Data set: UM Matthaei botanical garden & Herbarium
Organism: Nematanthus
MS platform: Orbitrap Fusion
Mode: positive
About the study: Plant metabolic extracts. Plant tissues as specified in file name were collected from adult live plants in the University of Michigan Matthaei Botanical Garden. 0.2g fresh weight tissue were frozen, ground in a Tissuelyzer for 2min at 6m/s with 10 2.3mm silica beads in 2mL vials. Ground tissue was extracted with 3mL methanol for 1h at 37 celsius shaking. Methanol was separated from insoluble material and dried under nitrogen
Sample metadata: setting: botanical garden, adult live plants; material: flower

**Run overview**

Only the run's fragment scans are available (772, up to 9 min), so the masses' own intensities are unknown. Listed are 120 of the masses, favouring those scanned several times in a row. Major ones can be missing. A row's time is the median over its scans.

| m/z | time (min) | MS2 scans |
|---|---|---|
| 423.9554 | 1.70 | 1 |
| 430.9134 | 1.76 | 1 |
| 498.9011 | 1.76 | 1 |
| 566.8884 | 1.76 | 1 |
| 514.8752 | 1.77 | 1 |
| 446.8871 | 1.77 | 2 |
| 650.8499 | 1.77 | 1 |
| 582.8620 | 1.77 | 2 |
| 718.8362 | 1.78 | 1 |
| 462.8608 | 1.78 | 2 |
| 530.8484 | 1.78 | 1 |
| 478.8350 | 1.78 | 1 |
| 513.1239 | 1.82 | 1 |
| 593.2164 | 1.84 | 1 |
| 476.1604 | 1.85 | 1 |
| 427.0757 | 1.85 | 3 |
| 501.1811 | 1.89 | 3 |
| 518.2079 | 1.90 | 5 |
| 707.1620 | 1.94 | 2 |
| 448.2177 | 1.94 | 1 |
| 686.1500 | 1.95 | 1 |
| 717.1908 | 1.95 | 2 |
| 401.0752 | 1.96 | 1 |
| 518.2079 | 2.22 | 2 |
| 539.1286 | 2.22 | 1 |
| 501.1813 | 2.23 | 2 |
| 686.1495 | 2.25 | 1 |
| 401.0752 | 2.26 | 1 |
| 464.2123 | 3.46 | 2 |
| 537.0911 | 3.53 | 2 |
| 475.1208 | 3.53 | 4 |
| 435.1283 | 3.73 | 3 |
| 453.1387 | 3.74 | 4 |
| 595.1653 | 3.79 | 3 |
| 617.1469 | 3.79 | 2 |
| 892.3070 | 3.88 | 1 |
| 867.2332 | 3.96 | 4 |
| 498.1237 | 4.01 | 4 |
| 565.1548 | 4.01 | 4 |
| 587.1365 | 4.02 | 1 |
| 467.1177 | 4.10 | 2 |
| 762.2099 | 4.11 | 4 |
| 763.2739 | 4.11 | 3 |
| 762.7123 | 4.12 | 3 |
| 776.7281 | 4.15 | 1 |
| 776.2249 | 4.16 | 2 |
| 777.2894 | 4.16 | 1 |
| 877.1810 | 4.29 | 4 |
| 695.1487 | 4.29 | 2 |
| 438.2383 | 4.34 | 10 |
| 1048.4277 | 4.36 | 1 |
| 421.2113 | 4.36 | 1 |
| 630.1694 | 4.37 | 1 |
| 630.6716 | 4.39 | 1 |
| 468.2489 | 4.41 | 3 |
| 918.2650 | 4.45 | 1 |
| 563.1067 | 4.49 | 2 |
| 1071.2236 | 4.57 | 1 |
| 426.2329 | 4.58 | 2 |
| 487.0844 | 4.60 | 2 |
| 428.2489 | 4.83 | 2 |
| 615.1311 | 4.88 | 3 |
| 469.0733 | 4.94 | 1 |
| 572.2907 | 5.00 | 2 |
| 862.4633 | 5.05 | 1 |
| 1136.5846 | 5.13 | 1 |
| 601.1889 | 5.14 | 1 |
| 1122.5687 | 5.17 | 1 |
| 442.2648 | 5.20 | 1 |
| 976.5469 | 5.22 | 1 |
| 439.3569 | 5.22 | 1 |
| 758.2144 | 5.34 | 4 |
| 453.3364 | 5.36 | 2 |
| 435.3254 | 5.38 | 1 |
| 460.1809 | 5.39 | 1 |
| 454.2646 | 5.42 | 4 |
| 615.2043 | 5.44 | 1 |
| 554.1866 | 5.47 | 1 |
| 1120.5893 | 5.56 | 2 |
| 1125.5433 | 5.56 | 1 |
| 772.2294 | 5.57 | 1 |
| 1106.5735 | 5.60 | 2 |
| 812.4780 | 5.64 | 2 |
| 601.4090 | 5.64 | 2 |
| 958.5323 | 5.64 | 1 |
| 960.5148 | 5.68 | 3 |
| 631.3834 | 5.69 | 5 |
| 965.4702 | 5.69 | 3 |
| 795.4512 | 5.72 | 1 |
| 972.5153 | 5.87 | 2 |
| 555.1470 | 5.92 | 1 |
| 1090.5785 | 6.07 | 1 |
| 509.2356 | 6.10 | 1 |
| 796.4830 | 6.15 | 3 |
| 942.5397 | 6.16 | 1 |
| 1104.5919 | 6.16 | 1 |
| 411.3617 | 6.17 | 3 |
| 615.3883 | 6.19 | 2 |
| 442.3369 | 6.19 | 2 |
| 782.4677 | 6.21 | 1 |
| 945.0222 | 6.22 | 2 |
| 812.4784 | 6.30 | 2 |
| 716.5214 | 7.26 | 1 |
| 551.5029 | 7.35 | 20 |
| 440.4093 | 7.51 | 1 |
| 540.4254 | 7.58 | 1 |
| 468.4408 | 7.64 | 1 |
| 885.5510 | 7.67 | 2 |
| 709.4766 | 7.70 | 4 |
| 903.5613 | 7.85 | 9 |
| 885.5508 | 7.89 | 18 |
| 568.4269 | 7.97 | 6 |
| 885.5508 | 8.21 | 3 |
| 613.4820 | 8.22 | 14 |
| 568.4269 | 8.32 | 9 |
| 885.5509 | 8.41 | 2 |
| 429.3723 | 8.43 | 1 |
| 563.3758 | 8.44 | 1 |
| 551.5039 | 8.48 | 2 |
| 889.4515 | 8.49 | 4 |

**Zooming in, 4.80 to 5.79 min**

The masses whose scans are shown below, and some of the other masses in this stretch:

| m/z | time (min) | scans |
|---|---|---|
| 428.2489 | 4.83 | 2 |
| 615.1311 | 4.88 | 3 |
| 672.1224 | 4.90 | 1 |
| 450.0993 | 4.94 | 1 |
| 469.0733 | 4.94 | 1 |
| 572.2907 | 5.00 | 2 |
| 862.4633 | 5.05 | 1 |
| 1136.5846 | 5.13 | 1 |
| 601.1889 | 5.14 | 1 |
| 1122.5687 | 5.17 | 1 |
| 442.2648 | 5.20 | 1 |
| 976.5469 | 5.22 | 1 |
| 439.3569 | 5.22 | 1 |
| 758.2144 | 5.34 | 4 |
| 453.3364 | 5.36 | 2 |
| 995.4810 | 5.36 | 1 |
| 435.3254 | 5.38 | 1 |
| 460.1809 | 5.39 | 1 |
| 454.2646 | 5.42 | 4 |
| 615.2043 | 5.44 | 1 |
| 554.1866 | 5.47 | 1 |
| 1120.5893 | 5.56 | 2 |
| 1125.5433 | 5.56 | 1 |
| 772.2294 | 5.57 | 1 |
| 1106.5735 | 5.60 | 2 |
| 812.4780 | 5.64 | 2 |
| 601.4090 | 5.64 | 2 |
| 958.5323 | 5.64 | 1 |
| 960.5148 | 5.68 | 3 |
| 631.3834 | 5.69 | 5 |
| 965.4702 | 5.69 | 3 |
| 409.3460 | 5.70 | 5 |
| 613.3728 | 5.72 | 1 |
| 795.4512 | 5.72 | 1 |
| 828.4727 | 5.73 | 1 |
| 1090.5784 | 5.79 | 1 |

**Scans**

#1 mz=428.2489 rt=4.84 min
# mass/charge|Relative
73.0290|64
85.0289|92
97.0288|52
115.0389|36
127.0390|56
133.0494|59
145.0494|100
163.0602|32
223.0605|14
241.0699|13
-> Ion C18H38NO10+, likely [M+NH4]+ of C18H34O10; structure open. Class: Fatty Acyls.
Fragment ions:
m/z 223.0605 C11H11O5+
m/z 163.0602 C6H11O5+
m/z 145.0494 C6H9O4+
m/z 133.0494 C5H9O4+
m/z 127.0390 C6H7O3+
m/z 115.0389 C5H7O3+
m/z 97.0288 C5H5O2+
m/z 85.0289 C4H5O2+
m/z 73.0290 C3H5O2+
Possible structures for C18H34O10 [M+NH4]+ (probability):
20% CCCCCCCOC1OC(COC2OCC(O)C(O)C2O)C(O)C(O)C1O (in silico)
80% something else

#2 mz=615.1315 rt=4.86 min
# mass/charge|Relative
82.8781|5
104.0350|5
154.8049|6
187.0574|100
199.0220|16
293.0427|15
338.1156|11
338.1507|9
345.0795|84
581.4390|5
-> Ion C27H28NaO15+, likely [M+Na]+ of C27H28O15; structure open.
Fragment ions:
m/z 338.1156 C20H18O5+•
m/z 199.0220 C6H8NaO6+
m/z 187.0574 C6H12NaO5+

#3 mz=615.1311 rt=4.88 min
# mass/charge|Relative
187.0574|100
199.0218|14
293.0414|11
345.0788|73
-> Ion C27H28NaO15+, likely [M+Na]+ of C27H28O15; structure open.
Fragment ions:
m/z 345.0788 C12H18NaO10+
m/z 293.0414 C15H10NaO5+
m/z 199.0218 C6H8NaO6+
m/z 187.0574 C6H12NaO5+

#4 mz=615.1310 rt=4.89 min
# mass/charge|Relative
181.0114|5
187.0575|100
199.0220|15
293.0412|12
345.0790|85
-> Ion C27H28NaO15+, likely [M+Na]+ of C27H28O15; structure open.
Fragment ions:
m/z 345.0790 C12H18NaO10+
m/z 293.0412 C15H10NaO5+
m/z 199.0220 C6H8NaO6+
m/z 187.0575 C6H12NaO5+
m/z 181.0114 C6H6NaO5+

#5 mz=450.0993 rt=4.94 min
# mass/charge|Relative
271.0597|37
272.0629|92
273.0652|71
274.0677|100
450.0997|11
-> Precursor loses C6H8O6 to 274.0677. Tentative formulas, best first: C24H20NO6S+, score 0.11.

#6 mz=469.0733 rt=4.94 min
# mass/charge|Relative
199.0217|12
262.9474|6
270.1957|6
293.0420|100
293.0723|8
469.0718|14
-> Tentatively baicalin, O=C(O)C1OC(Oc2cc3oc(-c4ccccc4)cc(=O)c3c(O)c2O)C(O)C(O)C1O or a related isomer (C21H18O11, [M+Na]+).
Fragment ions:
m/z 469.0718 C21H18NaO11+ (precursor)
m/z 293.0420 C15H10NaO5+
m/z 199.0217 C6H8NaO6+
Possible structures for C21H18O11 [M+Na]+ (probability):
40% baicalin, O=C(O)C1OC(Oc2cc3oc(-c4ccccc4)cc(=O)c3c(O)c2O)C(O)C(O)C1O
5% Genistein 5-O-glucuronide, O=C(O)C1OC(Oc2cc(O)cc3occ(-c4ccc(O)cc4)c(=O)c23)C(O)C(O)C1O
4% O=C(O)C1OC(Oc2ccc(-c3oc4ccccc4c(=O)c3O)cc2O)C(O)C(O)C1O
4% O=C(O)C1OC(Oc2c(O)cc3c(=O)cc(-c4ccccc4)oc3c2O)C(O)C(O)C1O
47% something else

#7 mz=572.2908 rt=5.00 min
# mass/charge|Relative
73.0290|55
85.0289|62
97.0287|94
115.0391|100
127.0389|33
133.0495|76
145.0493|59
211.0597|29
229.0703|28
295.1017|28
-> Ion C24H46NO14+, likely [M+NH4]+ of C24H42O14; structure open.
Fragment ions:
m/z 295.1017 C11H19O9+
m/z 229.0703 C10H13O6+
m/z 211.0597 C10H11O5+
m/z 145.0493 C6H9O4+
m/z 133.0495 C5H9O4+
m/z 127.0389 C6H7O3+
m/z 115.0391 C5H7O3+
m/z 97.0287 C5H5O2+
m/z 85.0289 C4H5O2+
m/z 73.0290 C3H5O2+

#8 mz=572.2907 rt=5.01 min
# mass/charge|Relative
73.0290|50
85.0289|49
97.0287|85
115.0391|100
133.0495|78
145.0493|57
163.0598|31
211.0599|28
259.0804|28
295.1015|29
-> Ion C24H46NO14+, likely [M+NH4]+ of C24H42O14; structure open.
Fragment ions:
m/z 295.1015 C11H19O9+
m/z 259.0804 C11H15O7+
m/z 211.0599 C10H11O5+
m/z 163.0598 C6H11O5+
m/z 145.0493 C6H9O4+
m/z 133.0495 C5H9O4+
m/z 115.0391 C5H7O3+
m/z 97.0287 C5H5O2+
m/z 85.0289 C4H5O2+
m/z 73.0290 C3H5O2+

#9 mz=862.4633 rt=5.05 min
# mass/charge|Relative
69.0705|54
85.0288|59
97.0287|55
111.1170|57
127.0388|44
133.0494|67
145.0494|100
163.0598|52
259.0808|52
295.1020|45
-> Ion formula probably C38H72NO20+.
Fragment ions:
m/z 295.1020 C11H19O9+
m/z 259.0808 C11H15O7+
m/z 163.0598 C6H11O5+
m/z 145.0494 C6H9O4+
m/z 133.0494 C5H9O4+
m/z 127.0388 C6H7O3+
m/z 111.1170 C8H15+
m/z 97.0287 C5H5O2+
m/z 85.0288 C4H5O2+
m/z 69.0705 C5H9+

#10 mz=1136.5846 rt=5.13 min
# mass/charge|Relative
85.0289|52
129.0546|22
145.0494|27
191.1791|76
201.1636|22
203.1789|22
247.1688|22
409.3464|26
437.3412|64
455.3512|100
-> Tentatively Lablaboside B, CC1OC(OC2C(OC3C(OC4CCC5(C)C(CCC6(C)C5CC=C5C7CC(C)(C)CCC7(C(=O)OC7OC(CO)C(O)C(O)C7O)CCC56C)C4(C)CO)OC(C(=O)O)C(O)C3O)OC(CO)C(O)C2O)C(O)C(O)C1O or a related isomer (C54H86O24, [M+NH4]+).
Fragment ions:
m/z 455.3512 C30H47O3+
m/z 437.3412 C30H45O2+
m/z 409.3464 C29H45O+
m/z 247.1688 C16H23O2+
m/z 203.1789 C15H23+
m/z 201.1636 C15H21+
m/z 191.1791 C14H23+
m/z 145.0494 C6H9O4+
m/z 129.0546 C6H9O3+
m/z 85.0289 C4H5O2+

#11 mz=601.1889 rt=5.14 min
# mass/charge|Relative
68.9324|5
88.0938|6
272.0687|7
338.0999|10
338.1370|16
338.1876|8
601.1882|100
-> Ion C28H34NaO13+, likely [M+Na]+ of C28H34O13; structure open. A better scan would help confirm this.
Fragment ions:
m/z 601.1882 C28H34NaO13+ (precursor)
m/z 338.1876 C22H26O3+•
m/z 338.1370 C17H22O7+•
m/z 338.0999 C16H18O8+•
m/z 272.0687 C15H12O5+•

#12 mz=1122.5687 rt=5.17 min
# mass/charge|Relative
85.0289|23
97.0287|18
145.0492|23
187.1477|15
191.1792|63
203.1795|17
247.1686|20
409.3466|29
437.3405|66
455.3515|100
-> Tentatively CC1(C)CCC2(C(=O)OC3OCC(O)C(OC4OC(CO)C(O)C(O)C4O)C3O)C(O)CC3(C)C(=CCC4C5(C)CCC(OC6OC(C(=O)O)C(O)C(O)C6OC6OC(CO)C(O)C(O)C6O)C(C)(C)C5CCC43C)C2C1 or a related isomer (C53H84O24, [M+NH4]+). Class: Prenol lipids.
Fragment ions:
m/z 455.3515 C30H47O3+
m/z 437.3405 C30H45O2+
m/z 409.3466 C29H45O+
m/z 247.1686 C16H23O2+
m/z 203.1795 C15H23+
m/z 191.1792 C14H23+
m/z 187.1477 C14H19+
m/z 145.0492 C6H9O4+
m/z 97.0287 C5H5O2+
m/z 85.0289 C4H5O2+

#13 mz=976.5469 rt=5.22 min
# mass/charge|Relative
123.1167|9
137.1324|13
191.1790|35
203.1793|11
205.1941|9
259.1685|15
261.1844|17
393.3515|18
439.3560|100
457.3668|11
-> Ion C48H82NO19+, likely [M+NH4]+ of C48H78O19; structure open. Class: Prenol lipids.
Fragment ions:
m/z 457.3668 C30H49O3+
m/z 439.3560 C30H47O2+
m/z 393.3515 C29H45+
m/z 261.1844 C17H25O2+
m/z 259.1685 C17H23O2+
m/z 205.1941 C15H25+
m/z 203.1793 C15H23+
m/z 191.1790 C14H23+
m/z 137.1324 C10H17+
m/z 123.1167 C9H15+

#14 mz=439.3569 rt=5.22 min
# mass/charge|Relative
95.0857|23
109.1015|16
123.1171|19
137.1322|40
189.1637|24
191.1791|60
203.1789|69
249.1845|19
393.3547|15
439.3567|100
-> Composition C30H47O2+; not identified further.
Fragment ions:
m/z 439.3567 C30H47O2+ (precursor)
m/z 249.1845 C16H25O2+
m/z 203.1789 C15H23+
m/z 191.1791 C14H23+
m/z 189.1637 C14H21+
m/z 137.1322 C10H17+
m/z 123.1171 C9H15+
m/z 109.1015 C8H13+
m/z 95.0857 C7H11+

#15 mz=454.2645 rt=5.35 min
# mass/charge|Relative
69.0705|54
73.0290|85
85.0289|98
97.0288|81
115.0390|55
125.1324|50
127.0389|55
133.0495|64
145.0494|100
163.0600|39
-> Ion C20H40NO10+, likely [M+NH4]+ of C20H36O10; structure open.
Fragment ions:
m/z 163.0600 C6H11O5+
m/z 145.0494 C6H9O4+
m/z 133.0495 C5H9O4+
m/z 127.0389 C6H7O3+
m/z 125.1324 C9H17+
m/z 115.0390 C5H7O3+
m/z 97.0288 C5H5O2+
m/z 85.0289 C4H5O2+
m/z 73.0290 C3H5O2+
m/z 69.0705 C5H9+

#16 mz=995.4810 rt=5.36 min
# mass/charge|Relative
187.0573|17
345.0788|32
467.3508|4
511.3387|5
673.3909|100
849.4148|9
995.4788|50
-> Ion C48H76NaO20+, likely [M+Na]+ of C48H76O20; structure open. Class: Prenol lipids.
Fragment ions:
m/z 995.4788 C48H76NaO20+ (precursor)
m/z 849.4148 C40H65O19+
m/z 345.0788 C12H18NaO10+
m/z 187.0573 C6H12NaO5+
Possible structures for C48H76O20 [M+Na]+ (probability):
24% CC1OC(OC2C(O)C(OC3C(O)CC4(C)C(CCC5(C)C4CC=C4C6CC(C)(C)CCC6(C(=O)OC6OC(CO)C(O)C(O)C6O)CCC45C)C3(C)CO)OC(C(=O)O)C2O)C(O)C(O)C1O
11% CC1OC(OC2C(C(=O)O)OC(OC3C(O)CC4(C)C(CCC5(C)C4CC=C4C6CC(C)(C)CCC6(C(=O)OC6OC(CO)C(O)C(O)C6O)CCC45C)C3(C)CO)C(O)C2O)C(O)C(O)C1O
65% something else

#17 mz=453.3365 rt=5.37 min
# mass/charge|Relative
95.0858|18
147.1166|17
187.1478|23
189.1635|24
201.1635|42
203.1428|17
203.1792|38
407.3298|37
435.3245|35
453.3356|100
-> Composition C30H45O3+; not identified further. Class: Prenol lipids.
Fragment ions:
m/z 453.3356 C30H45O3+ (precursor)
m/z 435.3245 C30H43O2+ (loss of H2O)
m/z 407.3298 C29H43O+ (loss of CH2O2)
m/z 203.1792 C15H23+
m/z 203.1428 C14H19O+
m/z 201.1635 C15H21+
m/z 189.1635 C14H21+
m/z 187.1478 C14H19+
m/z 147.1166 C11H15+
m/z 95.0858 C7H11+

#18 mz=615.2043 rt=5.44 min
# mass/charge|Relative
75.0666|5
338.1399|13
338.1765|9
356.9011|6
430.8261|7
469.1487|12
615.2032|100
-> Ion formula probably C31H35O13+. A better scan would help confirm this.

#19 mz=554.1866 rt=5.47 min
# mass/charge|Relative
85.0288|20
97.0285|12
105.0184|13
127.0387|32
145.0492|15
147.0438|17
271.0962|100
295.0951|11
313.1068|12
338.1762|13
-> Ion C25H32NO13+, likely [M+NH4]+ of C25H28O13; structure open.
Fragment ions:
m/z 338.1762 C21H24NO3+
m/z 313.1068 C18H17O5+
m/z 295.0951 C18H15O4+
m/z 271.0962 C16H15O4+
m/z 147.0438 C9H7O2+
m/z 145.0492 C6H9O4+
m/z 127.0387 C6H7O3+
m/z 105.0184 C3H5O4+
m/z 97.0285 C5H5O2+
m/z 85.0288 C4H5O2+

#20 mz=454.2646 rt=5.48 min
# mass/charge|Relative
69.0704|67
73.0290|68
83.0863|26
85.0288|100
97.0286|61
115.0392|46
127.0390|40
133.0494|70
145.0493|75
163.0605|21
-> Ion C20H40NO10+, likely [M+NH4]+ of C20H36O10; structure open.
Fragment ions:
m/z 163.0605 C6H11O5+
m/z 145.0493 C6H9O4+
m/z 133.0494 C5H9O4+
m/z 127.0390 C6H7O3+
m/z 115.0392 C5H7O3+
m/z 97.0286 C5H5O2+
m/z 85.0288 C4H5O2+
m/z 83.0863 C6H11+
m/z 73.0290 C3H5O2+
m/z 69.0704 C5H9+

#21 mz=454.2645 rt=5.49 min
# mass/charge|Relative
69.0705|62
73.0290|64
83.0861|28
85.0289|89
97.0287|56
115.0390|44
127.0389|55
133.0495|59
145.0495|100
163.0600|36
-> Ion C20H40NO10+, likely [M+NH4]+ of C20H36O10; structure open. Class: Fatty Acyls.
Fragment ions:
m/z 163.0600 C6H11O5+
m/z 145.0495 C6H9O4+
m/z 133.0495 C5H9O4+
m/z 127.0389 C6H7O3+
m/z 115.0390 C5H7O3+
m/z 97.0287 C5H5O2+
m/z 85.0289 C4H5O2+
m/z 83.0861 C6H11+
m/z 73.0290 C3H5O2+
m/z 69.0705 C5H9+

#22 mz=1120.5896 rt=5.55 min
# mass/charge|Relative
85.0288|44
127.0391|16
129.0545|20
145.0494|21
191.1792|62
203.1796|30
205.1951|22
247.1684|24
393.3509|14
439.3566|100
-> Ion C54H90NO23+, likely [M+NH4]+ of C54H86O23; structure open. Class: Prenol lipids.
Fragment ions:
m/z 439.3566 C30H47O2+
m/z 393.3509 C29H45+
m/z 247.1684 C16H23O2+
m/z 205.1951 C15H25+
m/z 203.1796 C15H23+
m/z 191.1792 C14H23+
m/z 145.0494 C6H9O4+
m/z 129.0545 C6H9O3+
m/z 127.0391 C6H7O3+
m/z 85.0288 C4H5O2+
Possible structures for C54H86O23 [M+NH4]+ (probability):
21% Cyaonoside A, CC1OC(OC2C(O)C(C(=O)O)OC(OC3CCC4(C)C(CCC5(C)C4CC=C4C6CC(C)(C)CCC6(C(=O)OC6OC(CO)C(O)C(O)C6O)CCC45C)C3(C)C)C2OC2OC(CO)C(O)C(O)C2O)C(O)C(O)C1O
19% CC1OC(OC2C(OC3C(OC4CCC5(C)C(CCC6(C)C5CC=C5C7CC(C)(C)CCC7(C(=O)OC7OC(CO)C(O)C(O)C7O)CCC56C)C4(C)C)OC(C(=O)O)C(O)C3O)OC(CO)C(O)C2O)C(O)C(O)C1O
9% CC1OC(OC2C(O)C(CO)OC(OC3C(OC4CCC5(C)C(CCC6(C)C5CC=C5C7CC(C)(C)CCC7(C(=O)OC7OC(CO)C(O)C(O)C7O)CCC56C)C4(C)C)OC(C(=O)O)C(O)C3O)C2O)C(O)C(O)C1O
6% CC1OC(OC2C(CO)OC(OC(=O)C34CCC(C)(C)CC3C3=CCC5C6(C)CCC(OC7OC(C(=O)O)C(O)C(O)C7OC7OC(CO)C(O)C(O)C7O)C(C)(C)C6CCC5(C)C3(C)CC4)C(O)C2O)C(O)C(O)C1O
45% something else

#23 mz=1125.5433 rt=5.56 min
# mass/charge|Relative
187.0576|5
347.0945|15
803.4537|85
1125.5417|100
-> Appears at about the same time as scan 22, and the two masses fit one molecule, C54H86O23, as [M+NH4]+ there and [M+Na]+ here. Tentatively Glycoside st-j, CC1OC(OC2C(CO)OC(OCC3OC(OC(=O)C45CCC(C)(C)CC4C4=CCC6C7(C)CCC(OC8OC(C(=O)O)C(O)C(O)C8O)C(C)(C)C7CCC6(C)C4(C)CC5)C(O)C(O)C3O)C(O)C2O)C(O)C(O)C1O or a related isomer (C54H86O23, [M+Na]+). Class: Prenol lipids.
Fragment ions:
m/z 1125.5417 C54H86NaO23+ (precursor)
m/z 347.0945 C12H20NaO10+
m/z 187.0576 C6H12NaO5+

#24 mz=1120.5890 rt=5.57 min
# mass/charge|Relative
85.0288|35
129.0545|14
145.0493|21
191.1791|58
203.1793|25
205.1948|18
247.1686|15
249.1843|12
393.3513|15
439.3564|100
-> Comes out with scan 23, and together they fit one molecule, C54H86O23, as [M+Na]+ there and [M+NH4]+ here. So this ion is probably C54H90NO23+.
Fragment ions:
m/z 439.3564 C30H47O2+
m/z 393.3513 C29H45+
m/z 249.1843 C16H25O2+
m/z 247.1686 C16H23O2+
m/z 205.1948 C15H25+
m/z 203.1793 C15H23+
m/z 191.1791 C14H23+
m/z 145.0493 C6H9O4+
m/z 129.0545 C6H9O3+
m/z 85.0288 C4H5O2+
Possible structures for C54H86O23 [M+NH4]+ (probability):
21% Cyaonoside A, CC1OC(OC2C(O)C(C(=O)O)OC(OC3CCC4(C)C(CCC5(C)C4CC=C4C6CC(C)(C)CCC6(C(=O)OC6OC(CO)C(O)C(O)C6O)CCC45C)C3(C)C)C2OC2OC(CO)C(O)C(O)C2O)C(O)C(O)C1O
19% CC1OC(OC2C(OC3C(OC4CCC5(C)C(CCC6(C)C5CC=C5C7CC(C)(C)CCC7(C(=O)OC7OC(CO)C(O)C(O)C7O)CCC56C)C4(C)C)OC(C(=O)O)C(O)C3O)OC(CO)C(O)C2O)C(O)C(O)C1O
9% CC1OC(OC2C(O)C(CO)OC(OC3C(OC4CCC5(C)C(CCC6(C)C5CC=C5C7CC(C)(C)CCC7(C(=O)OC7OC(CO)C(O)C(O)C7O)CCC56C)C4(C)C)OC(C(=O)O)C(O)C3O)C2O)C(O)C(O)C1O
6% CC1OC(OC2C(CO)OC(OC(=O)C34CCC(C)(C)CC3C3=CCC5C6(C)CCC(OC7OC(C(=O)O)C(O)C(O)C7OC7OC(CO)C(O)C(O)C7O)C(C)(C)C6CCC5(C)C3(C)CC4)C(O)C2O)C(O)C(O)C1O
45% something else

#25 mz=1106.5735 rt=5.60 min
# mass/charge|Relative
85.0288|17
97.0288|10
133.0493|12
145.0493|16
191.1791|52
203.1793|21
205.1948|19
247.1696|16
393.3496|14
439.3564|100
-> Ion C53H88NO23+, likely [M+NH4]+ of C53H84O23; structure open. Class: Prenol lipids.
Fragment ions:
m/z 439.3564 C30H47O2+
m/z 393.3496 C29H45+
m/z 247.1696 C16H23O2+
m/z 205.1948 C15H25+
m/z 203.1793 C15H23+
m/z 191.1791 C14H23+
m/z 145.0493 C6H9O4+
m/z 133.0493 C5H9O4+
m/z 97.0288 C5H5O2+
m/z 85.0288 C4H5O2+
Possible structures for C53H84O23 [M+NH4]+ (probability):
7% CC1(C)CCC2(C(=O)OC3OC(CO)C(O)C(O)C3O)CCC3(C)C(=CCC4C5(C)CCC(OC6OC(C(=O)O)C(O)C(OC7OC(CO)C(O)C(O)C7O)C6OC6OC(CO)C(O)C6O)C(C)(C)C5CCC43C)C2C1
5% Kalopanax-Saponin F, CC1(C)CCC2(C(=O)OC3OC(CO)C(O)C(O)C3O)CCC3(C)C(=CCC4C5(C)CCC(OC6OC(C(=O)O)C(O)C(OC7OC(CO)C(O)C(O)C7O)C6OC6OCC(O)C(O)C6O)C(C)(C)C5CCC43C)C2C1
4% Tarasaponin IV, CC1(C)CCC2(C(=O)OC3OC(CO)C(O)C(O)C3O)CCC3(C)C(=CCC4C5(C)CCC(OC6OC(C(=O)O)C(OC7OC(CO)C(O)C7O)C(O)C6OC6OC(CO)C(O)C(O)C6O)C(C)(C)C5CCC43C)C2C1
84% something else

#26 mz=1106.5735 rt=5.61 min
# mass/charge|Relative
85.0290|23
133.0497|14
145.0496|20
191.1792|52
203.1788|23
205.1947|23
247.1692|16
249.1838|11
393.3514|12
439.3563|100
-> Ion C53H88NO23+, likely [M+NH4]+ of C53H84O23; structure open. Class: Prenol lipids.
Fragment ions:
m/z 439.3563 C30H47O2+
m/z 393.3514 C29H45+
m/z 249.1838 C16H25O2+
m/z 247.1692 C16H23O2+
m/z 205.1947 C15H25+
m/z 203.1788 C15H23+
m/z 191.1792 C14H23+
m/z 145.0496 C6H9O4+
m/z 133.0497 C5H9O4+
m/z 85.0290 C4H5O2+
Possible structures for C53H84O23 [M+NH4]+ (probability):
7% CC1(C)CCC2(C(=O)OC3OC(CO)C(O)C(O)C3O)CCC3(C)C(=CCC4C5(C)CCC(OC6OC(C(=O)O)C(O)C(OC7OC(CO)C(O)C(O)C7O)C6OC6OC(CO)C(O)C6O)C(C)(C)C5CCC43C)C2C1
5% Kalopanax-Saponin F, CC1(C)CCC2(C(=O)OC3OC(CO)C(O)C(O)C3O)CCC3(C)C(=CCC4C5(C)CCC(OC6OC(C(=O)O)C(O)C(OC7OC(CO)C(O)C(O)C7O)C6OC6OCC(O)C(O)C6O)C(C)(C)C5CCC43C)C2C1
4% Tarasaponin IV, CC1(C)CCC2(C(=O)OC3OC(CO)C(O)C(O)C3O)CCC3(C)C(=CCC4C5(C)CCC(OC6OC(C(=O)O)C(OC7OC(CO)C(O)C7O)C(O)C6OC6OC(CO)C(O)C(O)C6O)C(C)(C)C5CCC43C)C2C1
84% something else

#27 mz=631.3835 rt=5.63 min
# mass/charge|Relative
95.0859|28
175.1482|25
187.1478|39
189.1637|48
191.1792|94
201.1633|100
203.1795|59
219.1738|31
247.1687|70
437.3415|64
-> Tentatively CC1(C)CC(O)C2(C(=O)O)CCC3(C)C(=CCC4C5(C)CCC(OC6OC(C(=O)O)C(O)C(O)C6O)C(C)(C)C5CCC43C)C2C1 or a related isomer (C36H56O10, [M+H-H2O]+).
Fragment ions:
m/z 437.3415 C30H45O2+
m/z 247.1687 C16H23O2+
m/z 219.1738 C15H23O+
m/z 203.1795 C15H23+
m/z 201.1633 C15H21+
m/z 191.1792 C14H23+
m/z 189.1637 C14H21+
m/z 187.1478 C14H19+
m/z 175.1482 C13H19+
m/z 95.0859 C7H11+

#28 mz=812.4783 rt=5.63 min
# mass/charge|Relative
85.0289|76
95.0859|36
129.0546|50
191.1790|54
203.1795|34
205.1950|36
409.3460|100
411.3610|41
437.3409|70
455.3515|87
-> Ion C42H70NO14+, likely [M+NH4]+ of C42H66O14; structure open.
Fragment ions:
m/z 455.3515 C30H47O3+
m/z 437.3409 C30H45O2+
m/z 411.3610 C29H47O+
m/z 409.3460 C29H45O+
m/z 205.1950 C15H25+
m/z 203.1795 C15H23+
m/z 191.1790 C14H23+
m/z 129.0546 C6H9O3+
m/z 95.0859 C7H11+
m/z 85.0289 C4H5O2+

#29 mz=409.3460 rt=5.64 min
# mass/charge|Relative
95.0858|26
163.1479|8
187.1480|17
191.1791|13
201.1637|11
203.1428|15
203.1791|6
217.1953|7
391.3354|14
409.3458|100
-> Composition C29H45O+; not identified further. May be an in-source fragment.
Fragment ions:
m/z 409.3458 C29H45O+ (precursor)
m/z 391.3354 C29H43+ (loss of H2O)
m/z 217.1953 C16H25+
m/z 203.1791 C15H23+
m/z 203.1428 C14H19O+
m/z 201.1637 C15H21+
m/z 191.1791 C14H23+
m/z 187.1480 C14H19+
m/z 163.1479 C12H19+
m/z 95.0858 C7H11+

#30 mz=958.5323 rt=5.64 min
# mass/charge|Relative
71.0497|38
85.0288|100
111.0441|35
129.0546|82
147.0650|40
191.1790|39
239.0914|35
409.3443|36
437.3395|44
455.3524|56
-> Ion formula probably C48H80NO18+. This ion alone may not settle the call.
Fragment ions:
m/z 455.3524 C30H47O3+
m/z 437.3395 C30H45O2+
m/z 409.3443 C29H45O+
m/z 239.0914 C12H15O5+
m/z 191.1790 C14H23+
m/z 147.0650 C6H11O4+
m/z 129.0546 C6H9O3+
m/z 111.0441 C6H7O2+
m/z 85.0288 C4H5O2+
m/z 71.0497 C4H7O+

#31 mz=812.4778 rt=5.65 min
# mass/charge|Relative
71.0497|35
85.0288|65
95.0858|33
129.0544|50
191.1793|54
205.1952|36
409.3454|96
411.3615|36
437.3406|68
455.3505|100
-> Ion C42H70NO14+, likely [M+NH4]+ of C42H66O14; structure open.
Fragment ions:
m/z 455.3505 C30H47O3+
m/z 437.3406 C30H45O2+
m/z 411.3615 C29H47O+
m/z 409.3454 C29H45O+
m/z 205.1952 C15H25+
m/z 191.1793 C14H23+
m/z 129.0544 C6H9O3+
m/z 95.0858 C7H11+
m/z 85.0288 C4H5O2+
m/z 71.0497 C4H7O+

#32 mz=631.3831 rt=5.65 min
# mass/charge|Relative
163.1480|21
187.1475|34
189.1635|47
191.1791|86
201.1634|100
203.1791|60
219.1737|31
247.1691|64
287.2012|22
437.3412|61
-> Tentatively CC1(C)CC(O)C2(C(=O)O)CCC3(C)C(=CCC4C5(C)CCC(OC6OC(C(=O)O)C(O)C(O)C6O)C(C)(C)C5CCC43C)C2C1 or a related isomer (C36H56O10, [M+H-H2O]+).
Fragment ions:
m/z 437.3412 C30H45O2+
m/z 287.2012 C19H27O2+
m/z 247.1691 C16H23O2+
m/z 219.1737 C15H23O+
m/z 203.1791 C15H23+
m/z 201.1634 C15H21+
m/z 191.1791 C14H23+
m/z 189.1635 C14H21+
m/z 187.1475 C14H19+
m/z 163.1480 C12H19+

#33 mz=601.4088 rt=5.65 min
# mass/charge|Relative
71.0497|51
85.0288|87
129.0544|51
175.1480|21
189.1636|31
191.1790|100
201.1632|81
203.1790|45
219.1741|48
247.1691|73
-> Composition C36H57O7+; not identified further. Class: Prenol lipids.
Fragment ions:
m/z 247.1691 C16H23O2+
m/z 219.1741 C15H23O+
m/z 203.1790 C15H23+
m/z 201.1632 C15H21+
m/z 191.1790 C14H23+
m/z 189.1636 C14H21+
m/z 175.1480 C13H19+
m/z 129.0544 C6H9O3+
m/z 85.0288 C4H5O2+
m/z 71.0497 C4H7O+

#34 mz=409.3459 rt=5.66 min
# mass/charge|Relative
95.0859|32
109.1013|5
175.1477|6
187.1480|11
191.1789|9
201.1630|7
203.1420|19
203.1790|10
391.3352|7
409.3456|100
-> Composition C29H45O+; not identified further. May be an in-source fragment.
Fragment ions:
m/z 409.3456 C29H45O+ (precursor)
m/z 391.3352 C29H43+ (loss of H2O)
m/z 203.1790 C15H23+
m/z 203.1420 C14H19O+
m/z 201.1630 C15H21+
m/z 191.1789 C14H23+
m/z 187.1480 C14H19+
m/z 175.1477 C13H19+
m/z 109.1013 C8H13+
m/z 95.0859 C7H11+

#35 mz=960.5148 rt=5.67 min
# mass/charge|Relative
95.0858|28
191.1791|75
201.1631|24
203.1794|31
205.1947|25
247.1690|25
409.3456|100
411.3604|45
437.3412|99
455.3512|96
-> [M+NH4]+ of C47H74O19; probably CC1(C)CCC2(C(=O)OC3OC(CO)C(O)C(O)C3O)C(O)CC3(C)C(=CCC4C5(C)CCC(OC6OC(C(=O)O)C(OC7OCC(O)C(O)C7O)C(O)C6O)C(C)(C)C5CCC43C)C2C1 or a near isomer.
Fragment ions:
m/z 455.3512 C30H47O3+
m/z 437.3412 C30H45O2+
m/z 411.3604 C29H47O+
m/z 409.3456 C29H45O+
m/z 247.1690 C16H23O2+
m/z 205.1947 C15H25+
m/z 203.1794 C15H23+
m/z 201.1631 C15H21+
m/z 191.1791 C14H23+
m/z 95.0858 C7H11+

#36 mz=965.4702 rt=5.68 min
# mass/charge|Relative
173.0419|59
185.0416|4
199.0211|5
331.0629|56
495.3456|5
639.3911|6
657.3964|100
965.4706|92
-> Appears at about the same time as scan 35, and the two masses fit one molecule, C47H74O19, as [M+NH4]+ there and [M+Na]+ here. Without that clue: Tentatively CC1(C)CCC2(C(=O)OC3OC(CO)C(O)C(O)C3O)CCC3(C)C(=CCC4C5(C)CCC(OC6OC(C(=O)O)C(O)C(OC7OCC(O)C(O)C7O)C6O)C(C)(CO)C5CCC43C)C2C1 or a related isomer (C47H74O19, [M+Na]+). Class: Prenol lipids.
Fragment ions:
m/z 965.4706 C47H74NaO19+ (precursor)
m/z 331.0629 C11H16NaO10+
m/z 199.0211 C6H8NaO6+
m/z 185.0416 C6H10NaO5+
m/z 173.0419 C5H10NaO5+

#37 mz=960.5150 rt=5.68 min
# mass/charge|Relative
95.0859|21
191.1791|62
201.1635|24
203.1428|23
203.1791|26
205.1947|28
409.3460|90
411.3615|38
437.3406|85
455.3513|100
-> [M+NH4]+ of C47H74O19; probably CC1(C)CCC2(C(=O)OC3OC(CO)C(O)C(O)C3O)C(O)CC3(C)C(=CCC4C5(C)CCC(OC6OC(C(=O)O)C(OC7OCC(O)C(O)C7O)C(O)C6O)C(C)(C)C5CCC43C)C2C1 or a near isomer.
Fragment ions:
m/z 455.3513 C30H47O3+
m/z 437.3406 C30H45O2+
m/z 411.3615 C29H47O+
m/z 409.3460 C29H45O+
m/z 205.1947 C15H25+
m/z 203.1791 C15H23+
m/z 203.1428 C14H19O+
m/z 201.1635 C15H21+
m/z 191.1791 C14H23+
m/z 95.0859 C7H11+

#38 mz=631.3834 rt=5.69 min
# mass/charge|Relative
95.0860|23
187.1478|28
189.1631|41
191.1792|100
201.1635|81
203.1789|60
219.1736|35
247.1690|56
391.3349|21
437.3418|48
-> Tentatively CC1(C)CC(O)C2(C(=O)O)CCC3(C)C(=CCC4C5(C)CCC(OC6OC(C(=O)O)C(O)C(O)C6O)C(C)(C)C5CCC43C)C2C1 or a related isomer (C36H56O10, [M+H-H2O]+).
Fragment ions:
m/z 437.3418 C30H45O2+
m/z 391.3349 C29H43+
m/z 247.1690 C16H23O2+
m/z 219.1736 C15H23O+
m/z 203.1789 C15H23+
m/z 201.1635 C15H21+
m/z 191.1792 C14H23+
m/z 189.1631 C14H21+
m/z 187.1478 C14H19+
m/z 95.0860 C7H11+

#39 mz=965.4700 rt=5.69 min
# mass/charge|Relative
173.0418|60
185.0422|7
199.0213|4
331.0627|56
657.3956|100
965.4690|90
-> Appears at about the same time as scan 35, and the two masses fit one molecule, C47H74O19, as [M+NH4]+ there and [M+Na]+ here. Without that clue: Tentatively CC1(C)CCC2(C(=O)OC3OC(CO)C(O)C(O)C3O)CCC3(C)C(=CCC4C5(C)CCC(OC6OC(C(=O)O)C(O)C(OC7OCC(O)C(O)C7O)C6O)C(C)(CO)C5CCC43C)C2C1 or a related isomer (C47H74O19, [M+Na]+). Class: Prenol lipids.
Fragment ions:
m/z 965.4690 C47H74NaO19+ (precursor)
m/z 657.3956 C36H58NaO9+
m/z 331.0627 C11H16NaO10+
m/z 199.0213 C6H8NaO6+
m/z 185.0422 C6H10NaO5+
m/z 173.0418 C5H10NaO5+

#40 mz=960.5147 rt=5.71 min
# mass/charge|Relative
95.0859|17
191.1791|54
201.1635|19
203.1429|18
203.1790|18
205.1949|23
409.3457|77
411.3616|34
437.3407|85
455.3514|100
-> [M+NH4]+ of C47H74O19; probably CC1(C)CCC2(C(=O)OC3OC(CO)C(O)C(O)C3O)C(O)CC3(C)C(=CCC4C5(C)CCC(OC6OC(C(=O)O)C(OC7OCC(O)C(O)C7O)C(O)C6O)C(C)(C)C5CCC43C)C2C1 or a near isomer.
Fragment ions:
m/z 455.3514 C30H47O3+
m/z 437.3407 C30H45O2+
m/z 411.3616 C29H47O+
m/z 409.3457 C29H45O+
m/z 205.1949 C15H25+
m/z 203.1790 C15H23+
m/z 203.1429 C14H19O+
m/z 201.1635 C15H21+
m/z 191.1791 C14H23+
m/z 95.0859 C7H11+

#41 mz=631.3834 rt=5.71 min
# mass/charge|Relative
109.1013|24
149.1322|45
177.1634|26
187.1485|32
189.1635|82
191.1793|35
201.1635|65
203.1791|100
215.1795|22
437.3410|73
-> Tentatively CC1(C)CCC2(C(=O)O)CCC3(C)C(=CCC4C5(C)CCC(OC6OC(C(=O)O)C(O)C(O)C6O)C(C)(CO)C5CCC43C)C2C1 or a related isomer (C36H56O10, [M+H-H2O]+).
Fragment ions:
m/z 437.3410 C30H45O2+
m/z 215.1795 C16H23+
m/z 203.1791 C15H23+
m/z 201.1635 C15H21+
m/z 191.1793 C14H23+
m/z 189.1635 C14H21+
m/z 187.1485 C14H19+
m/z 177.1634 C13H21+
m/z 149.1322 C11H17+
m/z 109.1013 C8H13+
Possible structures for C36H56O10 [M+H-H2O]+ (probability):
14% CC1(C)CCC2(C(=O)O)CCC3(C)C(=CCC4C5(C)CCC(OC6OC(C(=O)O)C(O)C(O)C6O)C(C)(CO)C5CCC43C)C2C1
86% something else

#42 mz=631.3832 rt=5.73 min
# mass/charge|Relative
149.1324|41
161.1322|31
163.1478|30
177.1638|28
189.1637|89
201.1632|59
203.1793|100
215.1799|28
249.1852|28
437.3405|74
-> Tentatively CC1(C)CCC2(C(=O)O)CCC3(C)C(=CCC4C5(C)CCC(OC6OC(C(=O)O)C(O)C(O)C6O)C(C)(CO)C5CCC43C)C2C1 or a related isomer (C36H56O10, [M+H-H2O]+).
Fragment ions:
m/z 437.3405 C30H45O2+
m/z 249.1852 C16H25O2+
m/z 215.1799 C16H23+
m/z 203.1793 C15H23+
m/z 201.1632 C15H21+
m/z 189.1637 C14H21+
m/z 177.1638 C13H21+
m/z 163.1478 C12H19+
m/z 161.1322 C12H17+
m/z 149.1324 C11H17+
Possible structures for C36H56O10 [M+H-H2O]+ (probability):
14% CC1(C)CCC2(C(=O)O)CCC3(C)C(=CCC4C5(C)CCC(OC6OC(C(=O)O)C(O)C(O)C6O)C(C)(CO)C5CCC43C)C2C1
86% something else

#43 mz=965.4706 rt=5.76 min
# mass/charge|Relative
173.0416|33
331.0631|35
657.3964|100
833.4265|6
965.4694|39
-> Appears at about the same time as scan 35, and the two masses fit one molecule, C47H74O19, as [M+NH4]+ there and [M+Na]+ here. Without that clue: Tentatively CC1(C)CCC2(C(=O)OC3OC(CO)C(O)C(O)C3O)CCC3(C)C(=CCC4C5(C)CCC(OC6OC(C(=O)O)C(O)C(OC7OCC(O)C(O)C7O)C6O)C(C)(CO)C5CCC43C)C2C1 or a related isomer (C47H74O19, [M+Na]+). Class: Prenol lipids.
Fragment ions:
m/z 965.4694 C47H74NaO19+ (precursor)
m/z 833.4265 C42H66NaO15+
m/z 331.0631 C11H16NaO10+
m/z 173.0416 C5H10NaO5+

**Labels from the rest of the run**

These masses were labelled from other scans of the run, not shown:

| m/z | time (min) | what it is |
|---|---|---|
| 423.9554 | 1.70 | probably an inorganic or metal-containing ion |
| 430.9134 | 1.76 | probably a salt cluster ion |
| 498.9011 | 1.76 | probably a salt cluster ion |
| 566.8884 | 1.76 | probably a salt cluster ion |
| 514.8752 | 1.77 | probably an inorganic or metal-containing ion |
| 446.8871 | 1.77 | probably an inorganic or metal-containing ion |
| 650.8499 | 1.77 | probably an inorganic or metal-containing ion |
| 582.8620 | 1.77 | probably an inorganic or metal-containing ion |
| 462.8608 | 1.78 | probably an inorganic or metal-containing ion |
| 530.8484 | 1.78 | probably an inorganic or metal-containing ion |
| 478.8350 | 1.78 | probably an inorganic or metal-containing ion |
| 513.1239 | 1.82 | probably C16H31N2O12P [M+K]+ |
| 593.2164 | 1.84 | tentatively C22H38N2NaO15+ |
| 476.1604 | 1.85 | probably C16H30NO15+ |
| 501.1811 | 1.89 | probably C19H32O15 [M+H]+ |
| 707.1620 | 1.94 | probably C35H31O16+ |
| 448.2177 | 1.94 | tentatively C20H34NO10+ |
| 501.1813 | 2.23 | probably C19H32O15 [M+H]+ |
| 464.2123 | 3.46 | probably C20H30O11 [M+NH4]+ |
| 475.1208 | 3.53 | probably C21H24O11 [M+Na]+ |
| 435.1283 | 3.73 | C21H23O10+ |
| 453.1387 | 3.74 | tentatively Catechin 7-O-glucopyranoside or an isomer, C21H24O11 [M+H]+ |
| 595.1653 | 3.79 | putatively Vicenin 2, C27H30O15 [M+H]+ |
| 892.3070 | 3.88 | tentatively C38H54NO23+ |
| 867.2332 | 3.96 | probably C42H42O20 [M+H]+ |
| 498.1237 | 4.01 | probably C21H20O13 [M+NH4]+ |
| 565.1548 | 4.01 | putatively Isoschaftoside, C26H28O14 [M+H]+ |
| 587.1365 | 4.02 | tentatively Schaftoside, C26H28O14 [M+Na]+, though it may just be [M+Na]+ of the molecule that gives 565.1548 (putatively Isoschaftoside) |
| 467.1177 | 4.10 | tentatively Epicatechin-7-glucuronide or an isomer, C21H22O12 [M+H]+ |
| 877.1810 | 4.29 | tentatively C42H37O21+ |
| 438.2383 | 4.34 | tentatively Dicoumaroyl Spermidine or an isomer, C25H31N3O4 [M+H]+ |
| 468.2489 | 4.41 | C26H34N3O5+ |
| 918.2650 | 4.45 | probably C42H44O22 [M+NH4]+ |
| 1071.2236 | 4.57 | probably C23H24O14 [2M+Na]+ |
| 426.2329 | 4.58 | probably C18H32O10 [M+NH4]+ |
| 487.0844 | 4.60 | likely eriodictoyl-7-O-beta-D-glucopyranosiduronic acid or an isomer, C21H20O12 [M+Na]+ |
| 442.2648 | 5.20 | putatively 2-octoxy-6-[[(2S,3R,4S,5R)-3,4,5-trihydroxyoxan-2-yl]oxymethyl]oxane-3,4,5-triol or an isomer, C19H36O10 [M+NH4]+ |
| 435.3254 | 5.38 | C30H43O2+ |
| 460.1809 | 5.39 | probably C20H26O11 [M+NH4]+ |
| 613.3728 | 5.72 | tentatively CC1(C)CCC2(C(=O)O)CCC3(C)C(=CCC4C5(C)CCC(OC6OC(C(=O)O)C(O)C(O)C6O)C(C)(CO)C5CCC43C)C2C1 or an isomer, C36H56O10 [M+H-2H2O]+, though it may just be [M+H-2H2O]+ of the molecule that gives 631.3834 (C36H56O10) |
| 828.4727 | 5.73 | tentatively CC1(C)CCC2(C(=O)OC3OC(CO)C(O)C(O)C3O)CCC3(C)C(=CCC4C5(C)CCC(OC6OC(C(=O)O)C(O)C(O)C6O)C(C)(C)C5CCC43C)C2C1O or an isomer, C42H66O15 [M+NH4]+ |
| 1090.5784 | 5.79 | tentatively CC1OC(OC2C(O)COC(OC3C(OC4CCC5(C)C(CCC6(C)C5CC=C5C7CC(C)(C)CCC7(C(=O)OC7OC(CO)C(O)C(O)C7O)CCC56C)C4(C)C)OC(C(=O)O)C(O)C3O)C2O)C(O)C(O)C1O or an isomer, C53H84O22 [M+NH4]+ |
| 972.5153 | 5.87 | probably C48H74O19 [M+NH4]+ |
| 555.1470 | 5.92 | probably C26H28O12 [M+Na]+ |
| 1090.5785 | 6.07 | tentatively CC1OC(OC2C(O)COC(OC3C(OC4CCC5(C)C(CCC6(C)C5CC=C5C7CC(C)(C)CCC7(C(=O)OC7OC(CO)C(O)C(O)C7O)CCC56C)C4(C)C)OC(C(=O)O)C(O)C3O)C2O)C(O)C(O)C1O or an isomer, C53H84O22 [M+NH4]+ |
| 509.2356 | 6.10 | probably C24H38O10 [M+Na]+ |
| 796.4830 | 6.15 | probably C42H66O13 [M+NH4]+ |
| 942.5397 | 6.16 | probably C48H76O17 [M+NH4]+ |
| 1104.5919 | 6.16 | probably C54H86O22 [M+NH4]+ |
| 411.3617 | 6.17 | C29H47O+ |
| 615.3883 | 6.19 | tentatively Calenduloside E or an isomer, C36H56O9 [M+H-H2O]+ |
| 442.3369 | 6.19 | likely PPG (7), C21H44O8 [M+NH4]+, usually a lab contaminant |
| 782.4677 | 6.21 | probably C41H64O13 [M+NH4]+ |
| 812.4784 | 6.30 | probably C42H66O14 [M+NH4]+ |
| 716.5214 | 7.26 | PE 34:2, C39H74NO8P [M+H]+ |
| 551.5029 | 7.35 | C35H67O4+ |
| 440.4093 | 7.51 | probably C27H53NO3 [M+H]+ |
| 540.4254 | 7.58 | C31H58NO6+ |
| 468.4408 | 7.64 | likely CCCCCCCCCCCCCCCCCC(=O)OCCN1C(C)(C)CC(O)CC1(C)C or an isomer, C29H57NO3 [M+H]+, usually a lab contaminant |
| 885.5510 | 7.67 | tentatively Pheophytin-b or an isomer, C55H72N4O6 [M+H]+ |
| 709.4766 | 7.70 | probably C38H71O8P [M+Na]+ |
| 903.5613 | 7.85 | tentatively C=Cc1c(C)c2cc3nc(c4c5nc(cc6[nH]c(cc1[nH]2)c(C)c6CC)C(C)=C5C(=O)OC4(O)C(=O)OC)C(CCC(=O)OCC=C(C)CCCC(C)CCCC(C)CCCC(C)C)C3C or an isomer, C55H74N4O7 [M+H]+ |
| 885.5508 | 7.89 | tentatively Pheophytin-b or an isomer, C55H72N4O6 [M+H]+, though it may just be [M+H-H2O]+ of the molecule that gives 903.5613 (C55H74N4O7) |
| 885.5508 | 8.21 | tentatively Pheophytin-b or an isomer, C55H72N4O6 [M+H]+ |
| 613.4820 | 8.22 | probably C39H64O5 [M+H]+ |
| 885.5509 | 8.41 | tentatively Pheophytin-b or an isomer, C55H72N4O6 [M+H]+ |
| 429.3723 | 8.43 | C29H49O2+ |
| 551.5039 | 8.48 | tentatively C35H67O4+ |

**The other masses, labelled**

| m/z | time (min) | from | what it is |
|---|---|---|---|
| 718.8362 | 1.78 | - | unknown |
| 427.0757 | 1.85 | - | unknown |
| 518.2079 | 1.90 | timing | probably [M+NH4]+ of the molecule that gives 501.1811 (C19H32O15) |
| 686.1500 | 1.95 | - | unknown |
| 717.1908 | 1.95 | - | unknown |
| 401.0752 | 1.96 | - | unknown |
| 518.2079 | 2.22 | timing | probably [M+NH4]+ of the molecule that gives 501.1813 (C19H32O15) |
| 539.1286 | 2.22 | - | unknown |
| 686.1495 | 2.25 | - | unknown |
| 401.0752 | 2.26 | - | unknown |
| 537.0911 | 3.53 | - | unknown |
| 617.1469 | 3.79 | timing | probably [M+Na]+ of the molecule that gives 595.1653 (putatively Vicenin 2) |
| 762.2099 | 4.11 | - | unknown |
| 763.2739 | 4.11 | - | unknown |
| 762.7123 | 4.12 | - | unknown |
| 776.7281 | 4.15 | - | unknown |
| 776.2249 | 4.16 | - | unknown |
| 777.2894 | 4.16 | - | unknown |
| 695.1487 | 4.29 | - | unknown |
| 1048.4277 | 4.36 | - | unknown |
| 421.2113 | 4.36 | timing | probably [M+H-NH3]+ of the molecule that gives 438.2383 (tentatively Dicoumaroyl Spermidine or an isomer) |
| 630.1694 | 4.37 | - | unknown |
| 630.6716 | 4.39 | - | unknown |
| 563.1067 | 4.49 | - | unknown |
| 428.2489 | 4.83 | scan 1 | probably C18H34O10 [M+NH4]+ |
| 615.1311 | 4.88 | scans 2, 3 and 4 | probably C27H28O15 [M+Na]+ |
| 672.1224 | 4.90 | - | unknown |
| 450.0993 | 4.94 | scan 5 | unknown |
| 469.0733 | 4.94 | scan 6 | tentatively baicalin or an isomer, C21H18O11 [M+Na]+ |
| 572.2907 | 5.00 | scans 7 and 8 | probably C24H42O14 [M+NH4]+ |
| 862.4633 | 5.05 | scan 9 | tentatively C38H72NO20+ |
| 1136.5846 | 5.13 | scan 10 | tentatively Lablaboside B or an isomer, C54H86O24 [M+NH4]+ |
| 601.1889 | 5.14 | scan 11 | probably C28H34O13 [M+Na]+ |
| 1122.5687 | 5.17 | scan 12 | tentatively CC1(C)CCC2(C(=O)OC3OCC(O)C(OC4OC(CO)C(O)C(O)C4O)C3O)C(O)CC3(C)C(=CCC4C5(C)CCC(OC6OC(C(=O)O)C(O)C(O)C6OC6OC(CO)C(O)C(O)C6O)C(C)(C)C5CCC43C)C2C1 or an isomer, C53H84O24 [M+NH4]+ |
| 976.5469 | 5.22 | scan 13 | probably C48H78O19 [M+NH4]+ |
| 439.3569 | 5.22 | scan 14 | C30H47O2+ |
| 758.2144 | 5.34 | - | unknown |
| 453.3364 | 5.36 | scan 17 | C30H45O3+ |
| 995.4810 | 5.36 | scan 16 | probably C48H76O20 [M+Na]+ |
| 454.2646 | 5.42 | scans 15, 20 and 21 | probably C20H36O10 [M+NH4]+ |
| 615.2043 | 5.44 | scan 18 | tentatively C31H35O13+ |
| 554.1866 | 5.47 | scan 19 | probably C25H28O13 [M+NH4]+ |
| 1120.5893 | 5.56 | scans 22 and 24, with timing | probably [M+NH4]+ of the molecule that gives 1125.5433 (tentatively Glycoside st-j or an isomer) |
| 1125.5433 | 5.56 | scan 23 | tentatively Glycoside st-j or an isomer, C54H86O23 [M+Na]+ |
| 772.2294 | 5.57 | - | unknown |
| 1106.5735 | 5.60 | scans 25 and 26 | probably C53H84O23 [M+NH4]+ |
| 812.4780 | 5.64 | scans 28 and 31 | probably C42H66O14 [M+NH4]+ |
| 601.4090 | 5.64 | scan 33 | C36H57O7+ |
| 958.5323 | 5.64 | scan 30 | tentatively C48H80NO18+ |
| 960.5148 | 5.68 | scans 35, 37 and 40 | likely CC1(C)CCC2(C(=O)OC3OC(CO)C(O)C(O)C3O)C(O)CC3(C)C(=CCC4C5(C)CCC(OC6OC(C(=O)O)C(OC7OCC(O)C(O)C7O)C(O)C6O)C(C)(C)C5CCC43C)C2C1 or an isomer, C47H74O19 [M+NH4]+ |
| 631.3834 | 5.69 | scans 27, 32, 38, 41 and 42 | tentatively CC1(C)CC(O)C2(C(=O)O)CCC3(C)C(=CCC4C5(C)CCC(OC6OC(C(=O)O)C(O)C(O)C6O)C(C)(C)C5CCC43C)C2C1 or an isomer, C36H56O10 [M+H-H2O]+ |
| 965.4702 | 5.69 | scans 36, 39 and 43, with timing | tentatively CC1(C)CCC2(C(=O)OC3OC(CO)C(O)C(O)C3O)CCC3(C)C(=CCC4C5(C)CCC(OC6OC(C(=O)O)C(O)C(OC7OCC(O)C(O)C7O)C6O)C(C)(CO)C5CCC43C)C2C1 or an isomer, C47H74O19 [M+Na]+, though it may just be [M+Na]+ of the molecule that gives 960.5148 (C47H74O19) |
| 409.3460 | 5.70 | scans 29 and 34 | C29H45O+ |
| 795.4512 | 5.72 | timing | probably [M+H]+ of the molecule that gives 812.4780 (C42H66O14) |
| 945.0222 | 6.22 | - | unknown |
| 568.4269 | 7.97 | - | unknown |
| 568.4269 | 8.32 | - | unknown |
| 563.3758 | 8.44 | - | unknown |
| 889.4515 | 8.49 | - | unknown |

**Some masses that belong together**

- At 1.89 min, 2 masses probably come from one molecule, C19H32O15: 501.1811 [M+H]+ and 518.2079 [M+NH4]+.
- At 2.23 min, 2 masses probably come from one molecule, C19H32O15: 501.1813 [M+H]+ and 518.2079 [M+NH4]+.
- At 3.79 min, 2 masses probably come from one molecule, putatively Vicenin 2 (C27H30O15): 595.1653 [M+H]+ and 617.1469 [M+Na]+.
- At 4.34 min, 2 masses probably come from one molecule, tentatively Dicoumaroyl Spermidine or an isomer (C25H31N3O4): 438.2383 [M+H]+ and 421.2113 [M+H-NH3]+.
- At 5.56 min, 2 masses probably come from one molecule, tentatively Glycoside st-j or an isomer (C54H86O23): 1125.5433 [M+Na]+ and 1120.5893 [M+NH4]+.
- At 5.64 min, 2 masses probably come from one molecule, C42H66O14: 812.4780 [M+NH4]+ and 795.4512 [M+H]+.